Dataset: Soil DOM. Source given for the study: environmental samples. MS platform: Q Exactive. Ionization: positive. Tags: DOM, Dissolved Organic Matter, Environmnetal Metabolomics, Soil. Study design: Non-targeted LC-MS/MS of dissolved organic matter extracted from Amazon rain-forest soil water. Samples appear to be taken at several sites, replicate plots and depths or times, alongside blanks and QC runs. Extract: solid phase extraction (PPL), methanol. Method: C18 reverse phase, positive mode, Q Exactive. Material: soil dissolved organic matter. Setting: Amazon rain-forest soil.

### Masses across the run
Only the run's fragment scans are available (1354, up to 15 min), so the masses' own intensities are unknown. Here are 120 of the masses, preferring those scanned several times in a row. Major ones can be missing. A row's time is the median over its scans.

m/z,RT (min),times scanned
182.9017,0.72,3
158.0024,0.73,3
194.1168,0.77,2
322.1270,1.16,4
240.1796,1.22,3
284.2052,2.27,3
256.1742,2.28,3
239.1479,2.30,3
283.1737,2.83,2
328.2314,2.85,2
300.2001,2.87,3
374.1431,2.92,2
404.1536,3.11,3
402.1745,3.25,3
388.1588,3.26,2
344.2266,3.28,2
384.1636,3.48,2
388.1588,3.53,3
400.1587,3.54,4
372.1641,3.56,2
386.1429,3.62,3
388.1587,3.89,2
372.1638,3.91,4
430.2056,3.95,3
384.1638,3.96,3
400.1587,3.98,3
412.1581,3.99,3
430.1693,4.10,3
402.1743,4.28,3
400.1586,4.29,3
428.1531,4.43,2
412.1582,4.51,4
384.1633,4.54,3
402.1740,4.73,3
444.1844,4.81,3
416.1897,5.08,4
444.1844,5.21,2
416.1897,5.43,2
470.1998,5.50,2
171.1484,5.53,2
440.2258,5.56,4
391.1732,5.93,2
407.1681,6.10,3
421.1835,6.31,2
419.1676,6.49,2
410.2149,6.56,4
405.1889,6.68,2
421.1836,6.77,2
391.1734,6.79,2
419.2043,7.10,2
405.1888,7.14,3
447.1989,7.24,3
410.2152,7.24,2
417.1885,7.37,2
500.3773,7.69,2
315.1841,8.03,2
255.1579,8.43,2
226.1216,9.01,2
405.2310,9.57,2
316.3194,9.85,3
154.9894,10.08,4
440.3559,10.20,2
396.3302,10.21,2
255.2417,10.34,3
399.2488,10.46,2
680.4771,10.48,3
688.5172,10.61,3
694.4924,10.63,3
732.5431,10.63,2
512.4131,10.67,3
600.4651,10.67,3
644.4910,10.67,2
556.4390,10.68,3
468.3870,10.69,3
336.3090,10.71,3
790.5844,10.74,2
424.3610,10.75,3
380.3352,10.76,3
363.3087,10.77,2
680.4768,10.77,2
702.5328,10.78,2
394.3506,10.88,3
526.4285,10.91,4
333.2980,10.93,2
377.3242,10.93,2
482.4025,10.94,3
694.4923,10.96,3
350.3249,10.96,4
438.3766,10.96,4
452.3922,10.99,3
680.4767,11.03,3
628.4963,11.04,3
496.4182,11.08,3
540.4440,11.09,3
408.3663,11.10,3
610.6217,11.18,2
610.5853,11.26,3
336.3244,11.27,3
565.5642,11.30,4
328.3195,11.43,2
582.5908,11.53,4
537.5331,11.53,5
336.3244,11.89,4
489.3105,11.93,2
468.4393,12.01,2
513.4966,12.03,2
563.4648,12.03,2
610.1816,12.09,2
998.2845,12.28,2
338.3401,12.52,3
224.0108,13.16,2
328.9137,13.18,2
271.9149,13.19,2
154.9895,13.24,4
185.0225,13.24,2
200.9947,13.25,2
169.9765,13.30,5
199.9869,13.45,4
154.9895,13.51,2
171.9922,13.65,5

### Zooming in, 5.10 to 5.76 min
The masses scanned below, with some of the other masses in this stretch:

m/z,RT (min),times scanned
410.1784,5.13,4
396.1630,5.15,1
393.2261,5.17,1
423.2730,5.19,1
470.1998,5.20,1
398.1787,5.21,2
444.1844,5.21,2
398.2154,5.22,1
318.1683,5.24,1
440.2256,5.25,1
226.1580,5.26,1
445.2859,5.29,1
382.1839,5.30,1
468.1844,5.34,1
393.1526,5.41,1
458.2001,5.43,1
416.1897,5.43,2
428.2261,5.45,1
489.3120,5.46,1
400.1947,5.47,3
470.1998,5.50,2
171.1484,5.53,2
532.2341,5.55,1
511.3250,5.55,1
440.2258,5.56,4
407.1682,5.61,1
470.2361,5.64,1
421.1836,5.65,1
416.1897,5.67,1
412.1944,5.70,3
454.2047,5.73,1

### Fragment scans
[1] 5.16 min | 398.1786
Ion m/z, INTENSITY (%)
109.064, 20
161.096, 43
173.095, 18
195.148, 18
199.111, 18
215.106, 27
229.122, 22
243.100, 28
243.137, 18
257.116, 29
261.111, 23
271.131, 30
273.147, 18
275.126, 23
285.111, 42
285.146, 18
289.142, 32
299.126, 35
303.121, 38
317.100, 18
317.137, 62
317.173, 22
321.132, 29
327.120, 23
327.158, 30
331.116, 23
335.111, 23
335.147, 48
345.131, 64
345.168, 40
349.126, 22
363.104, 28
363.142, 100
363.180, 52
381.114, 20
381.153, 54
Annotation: C19H28NO8+; most likely C19H24O8 as [M+NH4]+. No structure assigned. Estimated probability 0.96.
Peak assignments:
- 381.153 C19H25O8+ loss of NH3
- 363.142 C19H23O7+ loss of H2O + NH3
- 349.126 C18H21O7+
- 345.131 C19H21O6+ loss of 2 H2O + NH3
- 335.147 C18H23O6+ loss of CH5NO2
- 335.111 C17H19O7+
- 331.116 C18H19O6+
- 327.120 C19H19O5+
- 321.132 C17H21O6+ loss of C2H7NO2
- 317.137 C18H21O5+
- 317.100 C17H17O6+
- 303.121 C17H19O5+
- 299.126 C18H19O4+
- 289.142 C17H21O4+
- 285.146 C18H21O3+
- 285.111 C17H17O4+
- 275.126 C16H19O4+
- 273.147 C17H21O3+
- 271.131 C17H19O3+
- 261.111 C15H17O4+
- 257.116 C16H17O3+
- 243.137 C16H19O2+
- 229.122 C15H17O2+
- 215.106 C14H15O2+
- 199.111 C14H15O+
- 173.095 C12H13O+
- 161.096 C11H13O+
- 109.064 C7H9O+

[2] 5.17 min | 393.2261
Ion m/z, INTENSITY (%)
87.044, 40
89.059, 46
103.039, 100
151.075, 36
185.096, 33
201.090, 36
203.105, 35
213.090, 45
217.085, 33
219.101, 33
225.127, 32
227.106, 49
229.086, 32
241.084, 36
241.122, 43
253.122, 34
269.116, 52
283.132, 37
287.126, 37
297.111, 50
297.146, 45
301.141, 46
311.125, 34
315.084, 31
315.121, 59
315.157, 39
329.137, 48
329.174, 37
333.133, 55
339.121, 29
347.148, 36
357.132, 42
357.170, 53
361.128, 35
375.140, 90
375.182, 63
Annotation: Fragments with one fitting formula: 103.039 C4H7O3+, 89.059 C4H9O2+, 87.044 C4H7O2+. Commonly read as 89.059 (polyethylene glycol unit), though other structures fit.

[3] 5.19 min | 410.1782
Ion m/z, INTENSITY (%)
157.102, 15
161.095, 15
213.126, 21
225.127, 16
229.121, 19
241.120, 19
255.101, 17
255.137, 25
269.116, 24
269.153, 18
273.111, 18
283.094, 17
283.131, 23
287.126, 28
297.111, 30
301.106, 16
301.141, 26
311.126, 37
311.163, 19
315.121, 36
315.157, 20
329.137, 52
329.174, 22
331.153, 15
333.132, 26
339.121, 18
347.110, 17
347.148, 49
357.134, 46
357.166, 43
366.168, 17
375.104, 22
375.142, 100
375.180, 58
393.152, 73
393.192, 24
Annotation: C20H28NO8+; most likely C20H24O8 as [M+NH4]+. No structure assigned. Estimated probability 0.92.
Peak assignments:
- 393.152 C20H25O8+ loss of NH3
- 375.142 C20H23O7+ loss of H2O + NH3
- 347.148 C19H23O6+ loss of CH5NO2
- 347.110 C18H19O7+
- 339.121 C20H19O5+
- 333.132 C18H21O6+ loss of C2H7NO2
- 331.153 C19H23O5+ loss of CH5NO3
- 329.137 C19H21O5+
- 315.157 C19H23O4+ loss of CH5NO4
- 315.121 C18H19O5+
- 311.126 C19H19O4+
- 301.141 C18H21O4+
- 301.106 C17H17O5+
- 297.111 C18H17O4+
- 287.126 C17H19O4+
- 283.131 C18H19O3+
- 283.094 C17H15O4+
- 273.111 C16H17O4+
- 269.153 C18H21O2+
- 269.116 C17H17O3+
- 255.137 C17H19O2+
- 229.121 C15H17O2+
- 225.127 C16H17O+
- 213.126 C15H17O+
- 161.095 C11H13O+

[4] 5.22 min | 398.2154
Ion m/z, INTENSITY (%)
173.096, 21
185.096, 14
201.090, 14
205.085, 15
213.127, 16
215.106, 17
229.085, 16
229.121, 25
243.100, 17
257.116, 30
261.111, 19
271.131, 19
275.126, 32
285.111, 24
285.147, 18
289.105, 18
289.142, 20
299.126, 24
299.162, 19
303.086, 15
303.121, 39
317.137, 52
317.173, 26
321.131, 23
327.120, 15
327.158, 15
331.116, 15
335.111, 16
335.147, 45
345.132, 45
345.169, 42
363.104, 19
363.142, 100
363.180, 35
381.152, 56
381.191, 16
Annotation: C20H32NO7+; most likely C20H28O7 as [M+NH4]+. No structure assigned.

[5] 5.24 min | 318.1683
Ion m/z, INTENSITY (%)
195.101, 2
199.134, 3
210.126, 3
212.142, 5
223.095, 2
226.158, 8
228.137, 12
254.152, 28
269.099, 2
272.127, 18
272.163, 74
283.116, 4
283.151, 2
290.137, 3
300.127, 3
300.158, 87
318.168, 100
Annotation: Ion formula C18H24NO4+; adduct and structure open. Estimated probability 1.00.
Peak assignments:
- 318.168 C18H24NO4+ (precursor)
- 300.158 C18H22NO3+ loss of H2O
- 272.163 C17H22NO2+ loss of CH2O2
- 272.127 C16H18NO3+ loss of C2H6O
- 254.152 C17H20NO+ loss of CH2O2 + H2O
- 228.137 C15H18NO+ loss of C3H6O3
- 226.158 C16H20N+ loss of C2H4O4
- 212.142 C15H18N+

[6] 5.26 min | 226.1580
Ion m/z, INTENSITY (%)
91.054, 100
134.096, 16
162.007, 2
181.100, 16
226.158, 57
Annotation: Ion formula C16H20N+; adduct and structure open. Estimated probability 1.00.
Peak assignments:
- 226.158 C16H20N+ (precursor)
- 181.100 C14H13+ loss of C2H7N
- 134.096 C9H12N+ loss of C7H8
- 91.054 C7H7+

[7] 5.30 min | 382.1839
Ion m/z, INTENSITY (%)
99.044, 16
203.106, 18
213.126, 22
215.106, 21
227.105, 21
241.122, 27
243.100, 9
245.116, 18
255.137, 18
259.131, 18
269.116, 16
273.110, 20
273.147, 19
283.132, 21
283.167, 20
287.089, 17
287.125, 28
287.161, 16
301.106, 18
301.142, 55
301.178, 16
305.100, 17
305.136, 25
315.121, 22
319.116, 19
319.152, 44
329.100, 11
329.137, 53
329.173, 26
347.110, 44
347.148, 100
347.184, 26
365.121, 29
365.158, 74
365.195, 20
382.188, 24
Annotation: C19H28NO7+; most likely C19H24O7 as [M+NH4]+. No structure assigned. Estimated probability 0.95.
Peak assignments:
- 382.188 C19H28NO7+ (precursor)
- 365.158 C19H25O7+ loss of NH3
- 347.148 C19H23O6+ loss of H2O + NH3
- 329.137 C19H21O5+ loss of 2 H2O + NH3
- 319.152 C18H23O5+ loss of CH5NO2
- 319.116 C17H19O6+
- 315.121 C18H19O5+
- 305.136 C17H21O5+ loss of C2H7NO2
- 305.100 C16H17O6+
- 301.142 C18H21O4+
- 301.106 C17H17O5+
- 287.089 C16H15O5+
- 283.132 C18H19O3+
- 273.147 C17H21O3+
- 273.110 C16H17O4+
- 269.116 C17H17O3+
- 259.131 C16H19O3+
- 255.137 C17H19O2+
- 245.116 C15H17O3+
- 241.122 C16H17O2+
- 215.106 C14H15O2+
- 213.126 C15H17O+
- 203.106 C13H15O2+
- 99.044 C5H7O2+

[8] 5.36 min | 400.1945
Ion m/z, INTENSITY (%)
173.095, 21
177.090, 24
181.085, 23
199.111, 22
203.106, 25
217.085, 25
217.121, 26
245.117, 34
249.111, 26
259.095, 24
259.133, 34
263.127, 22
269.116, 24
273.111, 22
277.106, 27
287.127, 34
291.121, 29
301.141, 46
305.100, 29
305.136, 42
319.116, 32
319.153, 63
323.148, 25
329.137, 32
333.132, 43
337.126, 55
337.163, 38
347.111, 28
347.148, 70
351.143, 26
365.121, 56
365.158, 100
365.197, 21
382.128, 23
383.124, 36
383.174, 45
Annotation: C19H30NO8+; most likely C19H26O8 as [M+NH4]+. No structure assigned. Estimated probability 0.92.
Peak assignments:
- 365.158 C19H25O7+ loss of H2O + NH3
- 351.143 C18H23O7+
- 347.148 C19H23O6+ loss of 2 H2O + NH3
- 337.163 C18H25O6+ loss of CH5NO2
- 337.126 C17H21O7+
- 333.132 C18H21O6+
- 329.137 C19H21O5+
- 323.148 C17H23O6+ loss of C2H7NO2
- 319.153 C18H23O5+
- 319.116 C17H19O6+
- 305.136 C17H21O5+
- 305.100 C16H17O6+
- 301.141 C18H21O4+
- 291.121 C16H19O5+
- 287.127 C17H19O4+
- 273.111 C16H17O4+
- 269.116 C17H17O3+
- 263.127 C15H19O4+
- 259.133 C16H19O3+
- 249.111 C14H17O4+
- 217.121 C14H17O2+
- 217.085 C13H13O3+
- 203.106 C13H15O2+
- 199.111 C14H15O+
- 181.085 C10H13O3+
- 177.090 C11H13O2+
- 173.095 C12H13O+

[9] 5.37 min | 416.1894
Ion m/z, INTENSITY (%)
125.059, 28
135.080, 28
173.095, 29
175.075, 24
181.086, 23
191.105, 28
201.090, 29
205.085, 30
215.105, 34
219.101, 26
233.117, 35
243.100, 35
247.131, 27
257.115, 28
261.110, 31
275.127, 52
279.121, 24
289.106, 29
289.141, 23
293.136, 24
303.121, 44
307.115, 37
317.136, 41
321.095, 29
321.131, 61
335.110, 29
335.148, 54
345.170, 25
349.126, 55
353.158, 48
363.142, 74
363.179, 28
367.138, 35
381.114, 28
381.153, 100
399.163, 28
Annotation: C19H30NO9+; most likely C19H26O9 as [M+NH4]+. No structure assigned. Estimated probability 0.95.
Peak assignments:
- 399.163 C19H27O9+ loss of NH3
- 381.153 C19H25O8+ loss of H2O + NH3
- 367.138 C18H23O8+
- 363.142 C19H23O7+ loss of 2 H2O + NH3
- 353.158 C18H25O7+ loss of CH5NO2
- 349.126 C18H21O7+
- 335.148 C18H23O6+
- 335.110 C17H19O7+
- 321.131 C17H21O6+
- 321.095 C16H17O7+
- 317.136 C18H21O5+
- 307.115 C16H19O6+
- 303.121 C17H19O5+
- 289.141 C17H21O4+
- 289.106 C16H17O5+
- 279.121 C15H19O5+
- 275.127 C16H19O4+
- 257.115 C16H17O3+
- 247.131 C15H19O3+
- 233.117 C14H17O3+
- 219.101 C13H15O3+
- 215.105 C14H15O2+
- 205.085 C12H13O3+
- 201.090 C13H13O2+
- 191.105 C12H15O2+
- 181.086 C10H13O3+
- 175.075 C11H11O2+
- 173.095 C12H13O+
- 135.080 C9H11O+
- 125.059 C7H9O2+

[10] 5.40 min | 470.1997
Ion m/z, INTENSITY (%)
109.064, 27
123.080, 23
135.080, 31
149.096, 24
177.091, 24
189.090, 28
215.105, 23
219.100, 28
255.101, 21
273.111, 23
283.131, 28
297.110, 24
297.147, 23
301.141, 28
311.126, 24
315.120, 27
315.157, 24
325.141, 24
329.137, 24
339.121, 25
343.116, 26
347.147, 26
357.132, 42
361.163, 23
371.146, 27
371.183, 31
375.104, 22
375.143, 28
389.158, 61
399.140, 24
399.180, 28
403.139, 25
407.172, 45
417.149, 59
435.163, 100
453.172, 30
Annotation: C22H32NO10+; most likely C22H28O10 as [M+NH4]+. No structure assigned. Estimated probability 0.93.
Peak assignments:
- 453.172 C22H29O10+ loss of NH3
- 435.163 C22H27O9+ loss of H2O + NH3
- 389.158 C21H25O7+
- 375.143 C20H23O7+
- 371.146 C21H23O6+
- 361.163 C20H25O6+
- 357.132 C20H21O6+
- 347.147 C19H23O6+
- 343.116 C19H19O6+
- 339.121 C20H19O5+
- 329.137 C19H21O5+
- 315.157 C19H23O4+
- 311.126 C19H19O4+
- 301.141 C18H21O4+
- 297.147 C19H21O3+
- 273.111 C16H17O4+
- 255.101 C16H15O3+
- 219.100 C13H15O3+
- 215.105 C14H15O2+
- 189.090 C12H13O2+
- 177.091 C11H13O2+
- 149.096 C10H13O+
- 135.080 C9H11O+
- 123.080 C8H11O+
- 109.064 C7H9O+

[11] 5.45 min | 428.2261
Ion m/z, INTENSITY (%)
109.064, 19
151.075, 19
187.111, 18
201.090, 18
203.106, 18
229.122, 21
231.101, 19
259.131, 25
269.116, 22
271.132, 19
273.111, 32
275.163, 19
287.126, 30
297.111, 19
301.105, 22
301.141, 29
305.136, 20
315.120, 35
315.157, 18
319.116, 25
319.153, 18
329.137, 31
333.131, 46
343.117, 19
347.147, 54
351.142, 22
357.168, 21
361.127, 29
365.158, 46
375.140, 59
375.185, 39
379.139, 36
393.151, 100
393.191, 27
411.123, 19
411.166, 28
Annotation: C21H34NO8+; most likely C21H30O8 as [M+NH4]+. No structure assigned.

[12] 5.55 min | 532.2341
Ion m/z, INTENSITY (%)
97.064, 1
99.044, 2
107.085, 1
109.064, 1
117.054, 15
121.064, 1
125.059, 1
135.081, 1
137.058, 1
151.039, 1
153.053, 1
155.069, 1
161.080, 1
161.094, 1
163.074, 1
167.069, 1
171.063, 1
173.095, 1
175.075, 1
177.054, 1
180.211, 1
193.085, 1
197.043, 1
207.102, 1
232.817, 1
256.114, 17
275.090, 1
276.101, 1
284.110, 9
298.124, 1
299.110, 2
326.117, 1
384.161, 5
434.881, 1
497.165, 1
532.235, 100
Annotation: Fragments with one fitting formula: 125.059 C7H9O2+, 121.064 C8H9O+, 117.054 C5H9O3+, 109.064 C7H9O+, 99.044 C5H7O2+.

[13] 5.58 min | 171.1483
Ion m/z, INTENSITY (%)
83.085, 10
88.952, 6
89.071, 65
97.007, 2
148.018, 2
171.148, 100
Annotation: C9H19N2O+; most likely C9H18N2O as [M+H]+. No structure assigned. Estimated probability 0.94.
Candidates for C9H18N2O [M+H]+, with the chance of each:
- 2-amino-N-cyclohexylpropanamide, CC(N)C(=O)NC1CCCCC1 (0.08)
- 2-(methylamino)-N-(1-methylcyclopentyl)acetamide, CNCC(=O)NC1(C)CCCC1 (0.04)
- 1-Cyclohexyl-3-ethylurea, CCNC(=O)NC1CCCCC1 (0.04)
- something else (0.84)
Peak assignments:
- 171.148 C9H19N2O+ (precursor)
- 89.071 C3H9N2O+ loss of C6H10
- 83.085 C6H11+ loss of C3H8N2O

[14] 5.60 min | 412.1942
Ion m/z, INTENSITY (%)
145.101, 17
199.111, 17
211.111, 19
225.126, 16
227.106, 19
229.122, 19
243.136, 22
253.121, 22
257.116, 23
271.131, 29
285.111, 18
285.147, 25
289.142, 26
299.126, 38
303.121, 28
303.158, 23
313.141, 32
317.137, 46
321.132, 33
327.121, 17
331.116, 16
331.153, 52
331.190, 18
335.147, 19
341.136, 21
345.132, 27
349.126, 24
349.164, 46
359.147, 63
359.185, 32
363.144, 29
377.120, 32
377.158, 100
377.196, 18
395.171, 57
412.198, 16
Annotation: C20H30NO8+; most likely C20H26O8 as [M+NH4]+. No structure assigned. Estimated probability 0.97.
Peak assignments:
- 412.198 C20H30NO8+ (precursor)
- 377.158 C20H25O7+ loss of H2O + NH3
- 363.144 C19H23O7+
- 359.147 C20H23O6+ loss of 2 H2O + NH3
- 349.164 C19H25O6+ loss of CH5NO2
- 349.126 C18H21O7+
- 345.132 C19H21O6+
- 341.136 C20H21O5+
- 335.147 C18H23O6+ loss of C2H7NO2
- 331.153 C19H23O5+
- 331.116 C18H19O6+
- 327.121 C19H19O5+
- 321.132 C17H21O6+ loss of C3H9NO2
- 317.137 C18H21O5+
- 313.141 C19H21O4+
- 303.158 C18H23O4+
- 303.121 C17H19O5+
- 299.126 C18H19O4+
- 289.142 C17H21O4+
- 285.147 C18H21O3+
- 285.111 C17H17O4+
- 271.131 C17H19O3+
- 253.121 C17H17O2+
- 243.136 C16H19O2+
- 229.122 C15H17O2+
- 225.126 C16H17O+
- 211.111 C15H15O+
- 199.111 C14H15O+
- 145.101 C11H13+

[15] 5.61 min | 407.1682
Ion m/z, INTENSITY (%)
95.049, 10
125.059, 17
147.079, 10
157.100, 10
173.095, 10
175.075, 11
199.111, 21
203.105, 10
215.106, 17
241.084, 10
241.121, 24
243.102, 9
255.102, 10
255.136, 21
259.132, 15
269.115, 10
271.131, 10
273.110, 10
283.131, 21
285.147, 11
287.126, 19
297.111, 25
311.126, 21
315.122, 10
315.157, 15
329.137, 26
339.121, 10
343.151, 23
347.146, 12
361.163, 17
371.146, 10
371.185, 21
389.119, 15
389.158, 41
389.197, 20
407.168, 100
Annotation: Ion formula C21H27O8+; adduct and structure open. Estimated probability 0.99.
Peak assignments:
- 407.168 C21H27O8+ (precursor)
- 389.158 C21H25O7+ loss of H2O
- 371.146 C21H23O6+ loss of 2 H2O
- 361.163 C20H25O6+ loss of CH2O2
- 347.146 C19H23O6+ loss of C2H4O2
- 339.121 C20H19O5+
- 329.137 C19H21O5+ loss of C2H6O3
- 315.157 C19H23O4+ loss of C2H4O4
- 315.122 C18H19O5+ loss of C3H8O3
- 311.126 C19H19O4+
- 297.111 C18H17O4+
- 287.126 C17H19O4+
- 285.147 C18H21O3+
- 283.131 C18H19O3+
- 269.115 C17H17O3+
- 259.132 C16H19O3+
- 255.136 C17H19O2+
- 241.121 C16H17O2+
- 241.084 C15H13O3+
- 215.106 C14H15O2+
- 203.105 C13H15O2+
- 199.111 C14H15O+
- 175.075 C11H11O2+
- 173.095 C12H13O+
- 157.100 C12H13+
- 147.079 C10H11O+
- 125.059 C7H9O2+
- 95.049 C6H7O+

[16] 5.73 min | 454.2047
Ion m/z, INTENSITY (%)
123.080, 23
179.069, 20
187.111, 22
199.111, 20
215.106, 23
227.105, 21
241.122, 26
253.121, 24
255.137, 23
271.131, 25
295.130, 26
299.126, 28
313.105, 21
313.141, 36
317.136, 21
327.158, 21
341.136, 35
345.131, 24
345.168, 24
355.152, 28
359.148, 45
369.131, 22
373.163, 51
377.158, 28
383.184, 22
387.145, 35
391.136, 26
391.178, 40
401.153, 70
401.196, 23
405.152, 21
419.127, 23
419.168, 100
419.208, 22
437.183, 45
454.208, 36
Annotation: C22H32NO9+; most likely C22H28O9 as [M+NH4]+. No structure assigned. Estimated probability 0.95.
Peak assignments:
- 454.208 C22H32NO9+ (precursor)
- 419.168 C22H27O8+ loss of H2O + NH3
- 405.152 C21H25O8+
- 391.136 C20H23O8+
- 377.158 C20H25O7+ loss of C2H7NO2
- 373.163 C21H25O6+
- 369.131 C21H21O6+
- 359.148 C20H23O6+
- 355.152 C21H23O5+
- 345.168 C20H25O5+
- 345.131 C19H21O6+
- 341.136 C20H21O5+
- 327.158 C20H23O4+
- 317.136 C18H21O5+
- 271.131 C17H19O3+
- 255.137 C17H19O2+
- 241.122 C16H17O2+
- 227.105 C15H15O2+
- 215.106 C14H15O2+
- 199.111 C14H15O+
- 187.111 C13H15O+
- 179.069 C10H11O3+
- 123.080 C8H11O+

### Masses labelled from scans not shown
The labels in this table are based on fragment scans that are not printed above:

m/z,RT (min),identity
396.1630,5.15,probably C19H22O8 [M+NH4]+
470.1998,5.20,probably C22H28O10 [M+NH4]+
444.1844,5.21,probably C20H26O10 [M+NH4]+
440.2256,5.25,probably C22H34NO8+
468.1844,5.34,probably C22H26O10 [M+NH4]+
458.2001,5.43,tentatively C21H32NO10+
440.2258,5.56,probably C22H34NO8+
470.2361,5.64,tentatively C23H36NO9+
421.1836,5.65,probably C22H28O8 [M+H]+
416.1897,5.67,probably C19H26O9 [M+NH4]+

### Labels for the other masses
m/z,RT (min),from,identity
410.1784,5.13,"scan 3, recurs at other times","probably C20H24O8 [M+NH4]+ (perhaps background, or a peak's tail)"
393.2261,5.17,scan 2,not assigned
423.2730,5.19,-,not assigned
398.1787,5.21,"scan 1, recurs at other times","probably C19H24O8 [M+NH4]+ (perhaps background, or a peak's tail)"
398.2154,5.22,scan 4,probably C20H28O7 [M+NH4]+
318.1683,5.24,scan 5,C18H24NO4+
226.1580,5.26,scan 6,C16H20N+
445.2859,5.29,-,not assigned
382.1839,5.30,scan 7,probably C19H24O7 [M+NH4]+
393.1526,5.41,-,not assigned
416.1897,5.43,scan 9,probably C19H26O9 [M+NH4]+
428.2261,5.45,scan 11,probably C21H30O8 [M+NH4]+
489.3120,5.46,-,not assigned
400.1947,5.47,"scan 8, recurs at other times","probably C19H26O8 [M+NH4]+ (perhaps background, or a peak's tail)"
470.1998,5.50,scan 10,probably C22H28O10 [M+NH4]+
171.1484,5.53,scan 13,probably C9H18N2O [M+H]+
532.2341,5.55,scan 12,not assigned
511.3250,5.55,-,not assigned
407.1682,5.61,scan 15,C21H27O8+
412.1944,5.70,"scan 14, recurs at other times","probably C20H26O8 [M+NH4]+ (perhaps background, or a peak's tail)"
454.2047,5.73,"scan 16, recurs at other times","probably C22H28O9 [M+NH4]+ (perhaps background, or a peak's tail)"